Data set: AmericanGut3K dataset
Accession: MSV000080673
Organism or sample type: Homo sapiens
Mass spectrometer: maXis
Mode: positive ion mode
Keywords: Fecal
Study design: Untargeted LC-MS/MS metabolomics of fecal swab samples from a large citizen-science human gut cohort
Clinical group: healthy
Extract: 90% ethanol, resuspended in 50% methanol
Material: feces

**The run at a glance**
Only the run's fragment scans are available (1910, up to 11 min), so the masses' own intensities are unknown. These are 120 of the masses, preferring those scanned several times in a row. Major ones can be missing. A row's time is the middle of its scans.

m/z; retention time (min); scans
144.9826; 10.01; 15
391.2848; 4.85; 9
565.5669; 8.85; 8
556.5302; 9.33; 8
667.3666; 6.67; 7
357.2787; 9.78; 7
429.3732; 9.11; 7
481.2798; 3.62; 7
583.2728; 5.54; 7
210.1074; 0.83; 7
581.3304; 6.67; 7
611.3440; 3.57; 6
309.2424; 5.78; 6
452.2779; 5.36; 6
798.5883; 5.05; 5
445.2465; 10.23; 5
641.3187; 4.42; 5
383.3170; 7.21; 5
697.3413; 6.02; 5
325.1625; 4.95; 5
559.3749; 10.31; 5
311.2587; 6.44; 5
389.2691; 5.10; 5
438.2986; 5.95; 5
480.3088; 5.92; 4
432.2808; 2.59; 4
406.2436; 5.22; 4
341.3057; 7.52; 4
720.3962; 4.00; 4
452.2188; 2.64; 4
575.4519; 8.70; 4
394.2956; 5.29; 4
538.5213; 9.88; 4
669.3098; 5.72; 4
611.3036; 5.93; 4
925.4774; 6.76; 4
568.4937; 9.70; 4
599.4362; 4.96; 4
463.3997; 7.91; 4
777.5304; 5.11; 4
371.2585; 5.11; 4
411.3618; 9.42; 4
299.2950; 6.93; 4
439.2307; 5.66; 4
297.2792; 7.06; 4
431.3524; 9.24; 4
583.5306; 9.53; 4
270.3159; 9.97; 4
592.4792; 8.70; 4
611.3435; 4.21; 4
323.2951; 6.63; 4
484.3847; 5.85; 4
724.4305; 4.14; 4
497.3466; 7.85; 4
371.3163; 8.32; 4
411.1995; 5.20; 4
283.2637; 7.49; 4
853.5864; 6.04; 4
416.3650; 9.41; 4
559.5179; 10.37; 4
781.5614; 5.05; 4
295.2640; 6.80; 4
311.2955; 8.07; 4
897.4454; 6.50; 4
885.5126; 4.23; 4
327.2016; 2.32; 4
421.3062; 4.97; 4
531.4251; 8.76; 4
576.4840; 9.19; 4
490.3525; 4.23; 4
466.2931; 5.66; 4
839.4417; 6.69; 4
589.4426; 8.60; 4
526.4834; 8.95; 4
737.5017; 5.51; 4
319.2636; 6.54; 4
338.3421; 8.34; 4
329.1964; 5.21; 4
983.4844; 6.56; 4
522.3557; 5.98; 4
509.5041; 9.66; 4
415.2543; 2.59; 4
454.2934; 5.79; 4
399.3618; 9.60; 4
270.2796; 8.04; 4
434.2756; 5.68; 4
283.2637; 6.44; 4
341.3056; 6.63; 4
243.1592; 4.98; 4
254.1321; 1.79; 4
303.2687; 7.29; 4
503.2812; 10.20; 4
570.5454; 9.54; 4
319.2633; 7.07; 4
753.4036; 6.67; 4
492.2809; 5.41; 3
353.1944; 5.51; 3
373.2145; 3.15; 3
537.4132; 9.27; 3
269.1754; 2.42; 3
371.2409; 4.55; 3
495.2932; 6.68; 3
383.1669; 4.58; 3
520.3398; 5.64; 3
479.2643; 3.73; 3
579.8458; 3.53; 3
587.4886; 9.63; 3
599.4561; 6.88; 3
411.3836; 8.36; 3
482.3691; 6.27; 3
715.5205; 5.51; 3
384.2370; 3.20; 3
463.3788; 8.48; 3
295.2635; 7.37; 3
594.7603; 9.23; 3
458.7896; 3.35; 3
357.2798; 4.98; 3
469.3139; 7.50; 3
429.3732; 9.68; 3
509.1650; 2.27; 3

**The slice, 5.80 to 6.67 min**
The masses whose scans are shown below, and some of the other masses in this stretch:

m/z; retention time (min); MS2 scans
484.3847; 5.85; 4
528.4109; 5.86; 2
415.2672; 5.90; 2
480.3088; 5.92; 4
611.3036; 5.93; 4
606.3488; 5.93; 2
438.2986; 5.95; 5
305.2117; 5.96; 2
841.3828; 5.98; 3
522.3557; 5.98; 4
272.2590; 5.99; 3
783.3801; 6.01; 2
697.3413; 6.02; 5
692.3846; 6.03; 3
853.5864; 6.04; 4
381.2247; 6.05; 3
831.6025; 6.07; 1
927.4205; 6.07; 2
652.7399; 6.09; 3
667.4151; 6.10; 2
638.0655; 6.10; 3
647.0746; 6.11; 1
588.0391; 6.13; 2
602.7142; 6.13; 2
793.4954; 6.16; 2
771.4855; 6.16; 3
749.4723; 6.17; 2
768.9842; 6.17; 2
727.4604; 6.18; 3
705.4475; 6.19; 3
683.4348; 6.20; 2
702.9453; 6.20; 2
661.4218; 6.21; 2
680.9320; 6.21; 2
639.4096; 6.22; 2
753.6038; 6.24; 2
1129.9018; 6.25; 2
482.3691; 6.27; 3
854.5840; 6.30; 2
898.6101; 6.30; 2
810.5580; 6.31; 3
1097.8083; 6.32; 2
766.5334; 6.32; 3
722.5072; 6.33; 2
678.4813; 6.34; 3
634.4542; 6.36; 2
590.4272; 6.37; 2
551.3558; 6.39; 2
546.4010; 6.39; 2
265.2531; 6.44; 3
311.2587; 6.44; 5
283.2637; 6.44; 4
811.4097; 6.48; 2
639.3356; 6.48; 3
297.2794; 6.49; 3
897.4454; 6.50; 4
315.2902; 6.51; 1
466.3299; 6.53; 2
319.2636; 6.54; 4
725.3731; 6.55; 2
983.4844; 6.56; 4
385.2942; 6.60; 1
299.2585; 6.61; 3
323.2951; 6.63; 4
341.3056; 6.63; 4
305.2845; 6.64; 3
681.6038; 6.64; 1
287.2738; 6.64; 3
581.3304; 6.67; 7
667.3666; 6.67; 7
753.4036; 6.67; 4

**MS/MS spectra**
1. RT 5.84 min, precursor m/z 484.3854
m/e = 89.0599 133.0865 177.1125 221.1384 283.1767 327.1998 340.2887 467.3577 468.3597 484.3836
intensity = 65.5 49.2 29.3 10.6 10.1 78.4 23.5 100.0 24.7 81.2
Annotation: Likely formula C24H50O8 ([M+NH4]+, ion C24H54NO8+). This scan alone may not settle the call. Confidence 0.70.
Chance of each structure for C24H50O8 [M+NH4]+: CCCCCCCCCCOCCOCCOCCOCCOCCOCCOCCO, p=0.24; CCCCCCCCCCC(O)COCCOCCOCCOCCOCCOCCO, p=0.04; CCCCCC(CCCC)OCCOCCOCCOCCOCCOCCOCCO, p=0.03; not listed, p=0.69
Peaks: m/z 89.0599 C4H9O2+; m/z 133.0865 C6H13O3+; m/z 177.1125 C8H17O4+; m/z 221.1384 C10H21O5+; m/z 467.3577 C24H51O8+ (NH3 lost); m/z 484.3836 C24H54NO8+ (precursor)

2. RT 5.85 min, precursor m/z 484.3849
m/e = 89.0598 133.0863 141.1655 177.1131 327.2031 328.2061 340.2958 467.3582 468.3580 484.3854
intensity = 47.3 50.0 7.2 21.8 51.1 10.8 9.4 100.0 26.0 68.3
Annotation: [M+NH4]+ of C24H50O8; a weak lead is CCCCCCCCCCOCCOCCOCCOCCOCCOCCOCCO or something close to it. Confidence 0.57.
Peaks: m/z 89.0598 C4H9O2+; m/z 133.0863 C6H13O3+; m/z 177.1131 C8H17O4+; m/z 467.3582 C24H51O8+ (NH3 lost)

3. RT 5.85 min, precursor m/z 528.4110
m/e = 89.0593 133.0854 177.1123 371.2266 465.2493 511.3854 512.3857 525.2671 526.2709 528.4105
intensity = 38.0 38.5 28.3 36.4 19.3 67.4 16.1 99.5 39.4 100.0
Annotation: Likely formula C26H54O9 ([M+NH4]+, ion C26H58NO9+). Confidence 0.99.
Chance of each structure for C26H54O9 [M+NH4]+: CCCCCCCCCCOCCOCCOCCOCCOCCOCCOCCOCCO, p=0.45; CC(C)CCCCCCCOCCOCCOCCOCCOCCOCCOCCOCCO, p=0.05; CCCCCC(CCC)COCCOCCOCCOCCOCCOCCOCCOCCO, p=0.04; not listed, p=0.46
Peaks: m/z 89.0593 C4H9O2+; m/z 133.0854 C6H13O3+; m/z 177.1123 C8H17O4+; m/z 371.2266 C16H35O9+ (C10H23N lost); m/z 511.3854 C26H55O9+ (NH3 lost); m/z 528.4105 C26H58NO9+ (precursor)

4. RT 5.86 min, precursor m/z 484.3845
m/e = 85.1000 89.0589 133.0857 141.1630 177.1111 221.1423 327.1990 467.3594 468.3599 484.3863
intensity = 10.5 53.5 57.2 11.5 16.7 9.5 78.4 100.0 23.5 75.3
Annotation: Best ion formula, uncertain: C24H54NO8+. This scan alone may not settle the call. Confidence 0.70.
Chance of each structure for C24H50O8 [M+NH4]+: CCCCCCCCCCOCCOCCOCCOCCOCCOCCOCCO, p=0.24; not listed, p=0.76
Peaks: m/z 89.0589 C4H9O2+; m/z 133.0857 C6H13O3+; m/z 141.1630 C10H21+; m/z 467.3594 C24H51O8+ (NH3 lost); m/z 484.3863 C24H54NO8+ (precursor)

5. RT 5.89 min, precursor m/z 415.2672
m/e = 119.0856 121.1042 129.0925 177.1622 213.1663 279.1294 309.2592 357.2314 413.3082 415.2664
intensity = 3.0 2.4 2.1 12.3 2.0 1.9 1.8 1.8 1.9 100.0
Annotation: Best ion formula, uncertain: C20H40NaO7+. Another ion of the same compound would help confirm this.

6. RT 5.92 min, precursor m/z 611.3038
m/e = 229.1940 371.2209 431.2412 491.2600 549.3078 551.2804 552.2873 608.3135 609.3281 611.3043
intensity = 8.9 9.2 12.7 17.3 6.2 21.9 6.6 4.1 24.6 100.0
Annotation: Best ion formula, uncertain: C29H48NaO12+. This scan alone may not settle the call.

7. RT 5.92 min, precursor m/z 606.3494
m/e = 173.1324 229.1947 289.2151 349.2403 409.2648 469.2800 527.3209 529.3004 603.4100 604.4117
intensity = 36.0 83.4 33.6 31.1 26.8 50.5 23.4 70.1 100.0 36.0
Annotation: Best ion formula, uncertain: C29H52NO12+. This scan alone may not settle the call. Confidence 0.78.
Peaks: m/z 173.1324 C13H17+; m/z 229.1947 C17H25+; m/z 469.2800 C25H41O8+ (C4H11NO4 lost); m/z 527.3209 C28H47O9+ (CH5NO3 lost); m/z 529.3004 C27H45O10+ (C2H7NO2 lost)

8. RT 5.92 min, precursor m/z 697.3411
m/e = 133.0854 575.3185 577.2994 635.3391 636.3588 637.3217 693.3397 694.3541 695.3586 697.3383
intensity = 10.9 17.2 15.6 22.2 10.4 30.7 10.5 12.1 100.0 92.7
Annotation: Best ion formula, uncertain: C33H54NaO14+.

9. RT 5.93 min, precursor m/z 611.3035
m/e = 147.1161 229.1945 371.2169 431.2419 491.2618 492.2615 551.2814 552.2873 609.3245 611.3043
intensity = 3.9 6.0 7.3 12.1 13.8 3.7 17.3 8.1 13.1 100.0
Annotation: Best ion formula, uncertain: C29H48NaO12+. This scan alone may not settle the call. Confidence 0.81.
Peaks: m/z 147.1161 C11H15+; m/z 229.1945 C17H25+; m/z 431.2419 C23H36NaO6+ (C6H12O6 lost); m/z 491.2618 C25H40NaO8+ (C4H8O4 lost); m/z 551.2814 C27H44NaO10+ (C2H4O2 lost); m/z 611.3043 C29H48NaO12+ (precursor)

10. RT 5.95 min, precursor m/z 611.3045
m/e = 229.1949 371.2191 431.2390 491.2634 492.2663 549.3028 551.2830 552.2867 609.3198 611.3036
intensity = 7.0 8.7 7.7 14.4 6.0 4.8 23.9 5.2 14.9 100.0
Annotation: Best ion formula, uncertain: C29H48NaO12+. This scan alone may not settle the call. Confidence 0.88.
Peaks: m/z 229.1949 C17H25+; m/z 371.2191 C21H32NaO4+; m/z 549.3028 C28H46NaO9+ (CH2O3 lost); m/z 551.2830 C27H44NaO10+ (C2H4O2 lost); m/z 611.3036 C29H48NaO12+ (precursor)

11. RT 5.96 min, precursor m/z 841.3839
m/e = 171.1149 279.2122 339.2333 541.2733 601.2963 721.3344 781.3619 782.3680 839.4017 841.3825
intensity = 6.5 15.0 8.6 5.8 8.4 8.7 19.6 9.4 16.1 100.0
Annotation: Best ion formula, uncertain: C41H54N8NaO10+. This scan alone may not settle the call. Confidence 0.79.

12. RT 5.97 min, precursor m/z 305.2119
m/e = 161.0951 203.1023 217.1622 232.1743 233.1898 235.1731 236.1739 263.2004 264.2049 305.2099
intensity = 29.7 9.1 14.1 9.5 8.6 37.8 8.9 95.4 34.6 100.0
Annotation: Ion formula C19H29O3+; adduct and structure open. This scan alone may not settle the call.

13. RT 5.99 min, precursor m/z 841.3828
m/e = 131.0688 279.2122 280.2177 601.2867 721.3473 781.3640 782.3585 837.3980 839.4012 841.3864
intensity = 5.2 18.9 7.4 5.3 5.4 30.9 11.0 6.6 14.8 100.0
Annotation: Best ion formula, uncertain: C41H54N8NaO10+. This scan alone may not settle the call. Confidence 0.73.
Peaks: m/z 781.3640 C39H50N8NaO8+ (C2H4O2 lost); m/z 782.3585 C40H51N6NaO9+•; m/z 841.3864 C41H54N8NaO10+ (precursor)

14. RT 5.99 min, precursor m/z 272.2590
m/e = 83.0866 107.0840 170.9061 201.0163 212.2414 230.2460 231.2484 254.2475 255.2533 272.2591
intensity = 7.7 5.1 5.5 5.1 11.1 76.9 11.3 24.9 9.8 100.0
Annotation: Ion formula C16H34NO2+; adduct and structure open. This scan alone may not settle the call.

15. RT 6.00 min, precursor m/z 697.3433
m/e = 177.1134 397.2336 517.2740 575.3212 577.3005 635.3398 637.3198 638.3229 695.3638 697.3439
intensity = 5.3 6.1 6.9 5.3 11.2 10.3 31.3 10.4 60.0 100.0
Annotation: Best ion formula, uncertain: C33H54NaO14+. This scan alone may not settle the call.

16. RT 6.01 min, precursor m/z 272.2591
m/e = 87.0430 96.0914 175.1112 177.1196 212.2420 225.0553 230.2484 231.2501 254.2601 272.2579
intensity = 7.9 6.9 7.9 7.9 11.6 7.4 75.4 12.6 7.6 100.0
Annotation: Likely formula C16H33NO2 ([M+H]+, ion C16H34NO2+). This scan alone may not settle the call. Confidence 0.71.
Chance of each structure for C16H33NO2 [M+H]+: N-dodecyl-N-(2-hydroxyethyl)acetamide, CCCCCCCCCCCCN(CCO)C(C)=O, p=0.18; not listed, p=0.82
Peaks: m/z 230.2484 C14H32NO+ (C2H2O lost); m/z 272.2579 C16H34NO2+ (precursor)

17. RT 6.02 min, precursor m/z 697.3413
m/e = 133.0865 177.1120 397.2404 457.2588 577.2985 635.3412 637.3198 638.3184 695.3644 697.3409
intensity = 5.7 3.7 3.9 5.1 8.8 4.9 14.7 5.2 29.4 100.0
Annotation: Best ion formula, uncertain: C33H54NaO14+. This scan alone may not settle the call.

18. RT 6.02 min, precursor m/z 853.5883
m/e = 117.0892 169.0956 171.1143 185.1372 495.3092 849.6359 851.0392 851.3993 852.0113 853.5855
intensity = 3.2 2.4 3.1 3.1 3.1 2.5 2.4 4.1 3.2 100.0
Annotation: Best ion formula, uncertain: C42H86NaO15+. Another ion of the same compound would help confirm this.

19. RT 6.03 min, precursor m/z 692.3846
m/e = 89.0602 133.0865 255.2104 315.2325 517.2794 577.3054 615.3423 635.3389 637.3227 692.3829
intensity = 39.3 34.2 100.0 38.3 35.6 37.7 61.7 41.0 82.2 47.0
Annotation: Best ion formula, uncertain: C33H58NO14+. This scan alone may not settle the call.

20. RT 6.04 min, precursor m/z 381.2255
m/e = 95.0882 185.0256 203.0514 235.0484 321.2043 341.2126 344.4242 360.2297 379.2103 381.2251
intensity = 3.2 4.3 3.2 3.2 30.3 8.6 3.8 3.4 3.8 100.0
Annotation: Best ion formula, uncertain: C19H34NaO6+. This scan alone may not settle the call.

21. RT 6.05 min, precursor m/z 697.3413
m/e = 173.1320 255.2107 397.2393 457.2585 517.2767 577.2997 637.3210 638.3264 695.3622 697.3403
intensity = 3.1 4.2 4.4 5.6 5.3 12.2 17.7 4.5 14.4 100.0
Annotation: Best ion formula, uncertain: C33H54NaO14+. This scan alone may not settle the call.

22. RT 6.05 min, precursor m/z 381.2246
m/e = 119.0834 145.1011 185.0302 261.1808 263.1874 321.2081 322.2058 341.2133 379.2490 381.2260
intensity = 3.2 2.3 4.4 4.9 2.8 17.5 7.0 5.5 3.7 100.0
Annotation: Best ion formula, uncertain: C19H34NaO6+. This scan alone may not settle the call.

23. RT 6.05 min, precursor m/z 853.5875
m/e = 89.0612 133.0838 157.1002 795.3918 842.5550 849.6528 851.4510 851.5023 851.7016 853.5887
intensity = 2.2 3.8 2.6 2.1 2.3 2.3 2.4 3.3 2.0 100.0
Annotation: Best ion formula, uncertain: C42H86NaO15+. Another ion of the same compound would help confirm this.

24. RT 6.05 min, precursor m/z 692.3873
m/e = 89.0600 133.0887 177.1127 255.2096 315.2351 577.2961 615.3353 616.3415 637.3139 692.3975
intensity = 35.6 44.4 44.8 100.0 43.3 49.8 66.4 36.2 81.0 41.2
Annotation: Best ion formula, uncertain: C33H58NO14+. This scan alone may not settle the call.

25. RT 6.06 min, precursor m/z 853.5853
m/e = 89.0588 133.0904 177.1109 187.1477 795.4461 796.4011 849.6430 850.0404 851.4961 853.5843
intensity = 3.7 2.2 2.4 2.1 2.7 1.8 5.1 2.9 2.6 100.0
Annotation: Best ion formula, uncertain: C42H86NaO15+. Another ion of the same compound would help confirm this.

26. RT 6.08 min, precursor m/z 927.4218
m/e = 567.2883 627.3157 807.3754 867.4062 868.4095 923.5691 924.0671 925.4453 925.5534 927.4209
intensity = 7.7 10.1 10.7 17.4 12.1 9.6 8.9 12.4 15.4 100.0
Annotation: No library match. Formula: undetermined.

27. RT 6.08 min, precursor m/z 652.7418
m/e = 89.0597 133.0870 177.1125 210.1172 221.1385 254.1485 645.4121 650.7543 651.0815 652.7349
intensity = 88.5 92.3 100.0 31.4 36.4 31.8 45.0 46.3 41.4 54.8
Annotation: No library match. Formula: undetermined. Low-mass fragments fit 89.0597 C4H9O2+. Possible markers: 89.0597 (polyethylene glycol unit).

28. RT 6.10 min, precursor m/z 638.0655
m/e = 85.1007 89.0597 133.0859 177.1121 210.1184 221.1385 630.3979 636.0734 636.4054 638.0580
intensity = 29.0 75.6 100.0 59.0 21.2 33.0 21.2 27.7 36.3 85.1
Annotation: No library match. Formula: undetermined. Low-mass fragments fit 133.0859 C6H13O3+, 89.0597 C4H9O2+, 85.1007 C6H13+. Possible markers: 133.0859 (polyethylene glycol unit), 89.0597 (polyethylene glycol unit).

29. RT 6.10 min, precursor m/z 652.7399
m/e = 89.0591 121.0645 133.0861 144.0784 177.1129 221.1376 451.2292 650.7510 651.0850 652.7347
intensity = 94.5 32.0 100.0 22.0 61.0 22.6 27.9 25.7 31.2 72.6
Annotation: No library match. Formula: undetermined. Low-mass fragments fit 133.0861 C6H13O3+, 121.0645 C8H9O+. Possible markers: 133.0861 (polyethylene glycol unit).

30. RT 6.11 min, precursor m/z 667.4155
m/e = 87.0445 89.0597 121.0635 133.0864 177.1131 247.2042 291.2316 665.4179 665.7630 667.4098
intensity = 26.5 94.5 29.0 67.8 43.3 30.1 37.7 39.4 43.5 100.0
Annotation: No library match. Formula: undetermined. Low-mass fragments fit 133.0864 C6H13O3+, 89.0597 C4H9O2+, 87.0445 C4H7O2+. Possible markers: 133.0864 (polyethylene glycol unit), 89.0597 (polyethylene glycol unit).

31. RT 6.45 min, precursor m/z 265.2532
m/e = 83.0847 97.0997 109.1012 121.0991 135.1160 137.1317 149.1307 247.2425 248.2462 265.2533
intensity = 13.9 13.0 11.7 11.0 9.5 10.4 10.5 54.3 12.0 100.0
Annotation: Ion formula C18H33O+; adduct and structure open. Confidence 1.00.
Peaks: m/z 83.0847 C6H11+ (C12H22O lost); m/z 109.1012 C8H13+ (C10H20O lost); m/z 135.1160 C10H15+ (C8H18O lost); m/z 137.1317 C10H17+ (C8H16O lost); m/z 247.2425 C18H31+ (H2O lost); m/z 265.2533 C18H33O+ (precursor)

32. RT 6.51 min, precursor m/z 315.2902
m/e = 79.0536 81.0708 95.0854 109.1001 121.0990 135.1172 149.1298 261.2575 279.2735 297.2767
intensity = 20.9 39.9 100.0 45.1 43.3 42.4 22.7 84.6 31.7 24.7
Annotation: Ion formula C19H39O3+; adduct and structure open. Another ion of the same compound would help confirm this. Confidence 0.97.
Peaks: m/z 79.0536 C6H7+; m/z 81.0708 C6H9+; m/z 95.0854 C7H11+; m/z 135.1172 C10H15+; m/z 261.2575 C19H33+ (3 H2O lost)

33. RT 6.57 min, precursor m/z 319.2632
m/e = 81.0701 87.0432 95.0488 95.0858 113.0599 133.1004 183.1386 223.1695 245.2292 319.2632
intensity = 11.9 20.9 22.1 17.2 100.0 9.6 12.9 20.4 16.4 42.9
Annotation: Ion formula C21H35O2+; adduct and structure open. Confidence 1.00.
Peaks: m/z 81.0701 C6H9+; m/z 87.0432 C4H7O2+; m/z 95.0488 C6H7O+; m/z 95.0858 C7H11+; m/z 113.0599 C6H9O2+; m/z 133.1004 C10H13+ (C11H22O2 lost); m/z 183.1386 C11H19O2+ (C10H16 lost); m/z 223.1695 C14H23O2+ (C7H12 lost); m/z 319.2632 C21H35O2+ (precursor)

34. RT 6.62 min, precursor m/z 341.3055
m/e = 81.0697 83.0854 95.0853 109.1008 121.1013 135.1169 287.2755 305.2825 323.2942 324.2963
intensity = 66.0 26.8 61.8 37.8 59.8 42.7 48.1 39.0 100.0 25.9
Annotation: Ion formula C21H41O3+; adduct and structure open. Confidence 1.00.
Peaks: m/z 81.0697 C6H9+; m/z 83.0854 C6H11+; m/z 95.0853 C7H11+; m/z 109.1008 C8H13+; m/z 121.1013 C9H13+; m/z 135.1169 C10H15+; m/z 323.2942 C21H39O2+ (H2O lost)

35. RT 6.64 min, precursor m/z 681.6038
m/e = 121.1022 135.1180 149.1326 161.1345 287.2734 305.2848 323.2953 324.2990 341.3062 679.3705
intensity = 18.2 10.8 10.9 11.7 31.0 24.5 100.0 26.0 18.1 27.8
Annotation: Ion formula C42H81O6+; adduct and structure open. Confidence 0.98.
Peaks: m/z 121.1022 C9H13+; m/z 149.1326 C11H17+; m/z 287.2734 C21H35+; m/z 305.2848 C21H37O+; m/z 323.2953 C21H39O2+; m/z 341.3062 C21H41O3+

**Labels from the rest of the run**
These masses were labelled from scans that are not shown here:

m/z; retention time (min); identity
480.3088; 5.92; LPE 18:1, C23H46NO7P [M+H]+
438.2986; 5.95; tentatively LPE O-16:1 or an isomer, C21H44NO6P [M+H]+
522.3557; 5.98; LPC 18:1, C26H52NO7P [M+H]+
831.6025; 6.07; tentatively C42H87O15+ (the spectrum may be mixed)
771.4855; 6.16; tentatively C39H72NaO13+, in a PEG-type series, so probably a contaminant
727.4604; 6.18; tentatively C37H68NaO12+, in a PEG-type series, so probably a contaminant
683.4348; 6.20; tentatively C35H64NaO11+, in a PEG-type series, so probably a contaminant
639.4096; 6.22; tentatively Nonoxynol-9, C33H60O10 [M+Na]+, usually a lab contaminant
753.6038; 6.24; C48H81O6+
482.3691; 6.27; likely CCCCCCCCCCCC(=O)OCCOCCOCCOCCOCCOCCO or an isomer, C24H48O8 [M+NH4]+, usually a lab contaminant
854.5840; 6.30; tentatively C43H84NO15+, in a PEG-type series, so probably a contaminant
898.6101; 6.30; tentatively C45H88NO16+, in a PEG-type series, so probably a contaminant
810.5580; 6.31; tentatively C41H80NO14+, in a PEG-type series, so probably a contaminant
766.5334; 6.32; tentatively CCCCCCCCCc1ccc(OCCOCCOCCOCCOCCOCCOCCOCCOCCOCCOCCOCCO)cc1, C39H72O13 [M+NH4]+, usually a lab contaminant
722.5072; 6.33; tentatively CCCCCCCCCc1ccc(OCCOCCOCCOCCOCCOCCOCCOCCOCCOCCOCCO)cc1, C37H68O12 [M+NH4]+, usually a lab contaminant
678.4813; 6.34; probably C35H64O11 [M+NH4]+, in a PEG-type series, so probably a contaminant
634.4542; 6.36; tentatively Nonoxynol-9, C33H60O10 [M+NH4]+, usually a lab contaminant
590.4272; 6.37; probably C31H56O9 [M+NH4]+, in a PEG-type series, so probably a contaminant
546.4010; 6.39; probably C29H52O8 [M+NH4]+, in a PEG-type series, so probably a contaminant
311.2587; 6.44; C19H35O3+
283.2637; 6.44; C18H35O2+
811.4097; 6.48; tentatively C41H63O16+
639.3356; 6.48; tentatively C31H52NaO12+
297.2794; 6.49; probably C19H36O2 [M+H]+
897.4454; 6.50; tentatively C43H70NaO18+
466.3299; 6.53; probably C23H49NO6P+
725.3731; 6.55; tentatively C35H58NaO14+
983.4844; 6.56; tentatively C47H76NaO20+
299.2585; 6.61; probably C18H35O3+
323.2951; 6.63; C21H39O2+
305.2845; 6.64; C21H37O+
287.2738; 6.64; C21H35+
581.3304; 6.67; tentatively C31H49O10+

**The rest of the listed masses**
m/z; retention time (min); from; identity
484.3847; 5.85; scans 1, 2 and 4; tentatively CCCCCCCCCCOCCOCCOCCOCCOCCOCCOCCO or an isomer, C24H50O8 [M+NH4]+, usually a lab contaminant
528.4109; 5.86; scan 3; probably C26H54O9 [M+NH4]+, in a PEG-type series, so probably a contaminant
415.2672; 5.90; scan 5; tentatively C20H40NaO7+
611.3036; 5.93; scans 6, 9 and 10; tentatively C29H48NaO12+
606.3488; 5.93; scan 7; tentatively C29H52NO12+
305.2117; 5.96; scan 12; probably C19H29O3+
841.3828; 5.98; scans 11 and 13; tentatively C41H54N8NaO10+
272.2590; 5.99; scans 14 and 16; probably C16H33NO2 [M+H]+
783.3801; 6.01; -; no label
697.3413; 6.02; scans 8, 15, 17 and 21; tentatively C33H54NaO14+
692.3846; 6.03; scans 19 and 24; tentatively C33H58NO14+
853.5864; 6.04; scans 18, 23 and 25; tentatively C42H86NaO15+
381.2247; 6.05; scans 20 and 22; tentatively C19H34NaO6+
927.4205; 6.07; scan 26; no label
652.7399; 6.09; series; probably an ethoxylated polymer, in a series with steps of C2H4O
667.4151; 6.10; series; probably an ethoxylated polymer, in a series with steps of C2H4O
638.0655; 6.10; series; probably an ethoxylated polymer, in a series with steps of C2H4O
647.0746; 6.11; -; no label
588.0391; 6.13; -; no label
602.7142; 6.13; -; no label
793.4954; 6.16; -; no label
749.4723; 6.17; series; probably an ethoxylated polymer, in a series with steps of C2H4O
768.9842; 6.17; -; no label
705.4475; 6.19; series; probably an ethoxylated polymer, in a series with steps of C2H4O
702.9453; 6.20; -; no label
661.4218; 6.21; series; probably an ethoxylated polymer, in a series with steps of C2H4O
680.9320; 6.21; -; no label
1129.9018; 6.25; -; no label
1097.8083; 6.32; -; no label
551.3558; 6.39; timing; probably [M+Na]+ of the molecule that gives 546.4010 (C29H52O8), in a PEG-type series, so probably a contaminant
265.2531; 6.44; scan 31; C18H33O+
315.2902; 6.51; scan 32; probably C19H39O3+
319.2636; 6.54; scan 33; C21H35O2+
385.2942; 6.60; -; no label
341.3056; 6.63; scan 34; C21H41O3+
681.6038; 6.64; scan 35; C42H81O6+
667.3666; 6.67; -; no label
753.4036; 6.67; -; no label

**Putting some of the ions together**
- At 6.39 min, 2 masses probably come from one molecule, C29H52O8, in a PEG-type series, so probably a contaminant: 546.4010 [M+NH4]+ and 551.3558 [M+Na]+.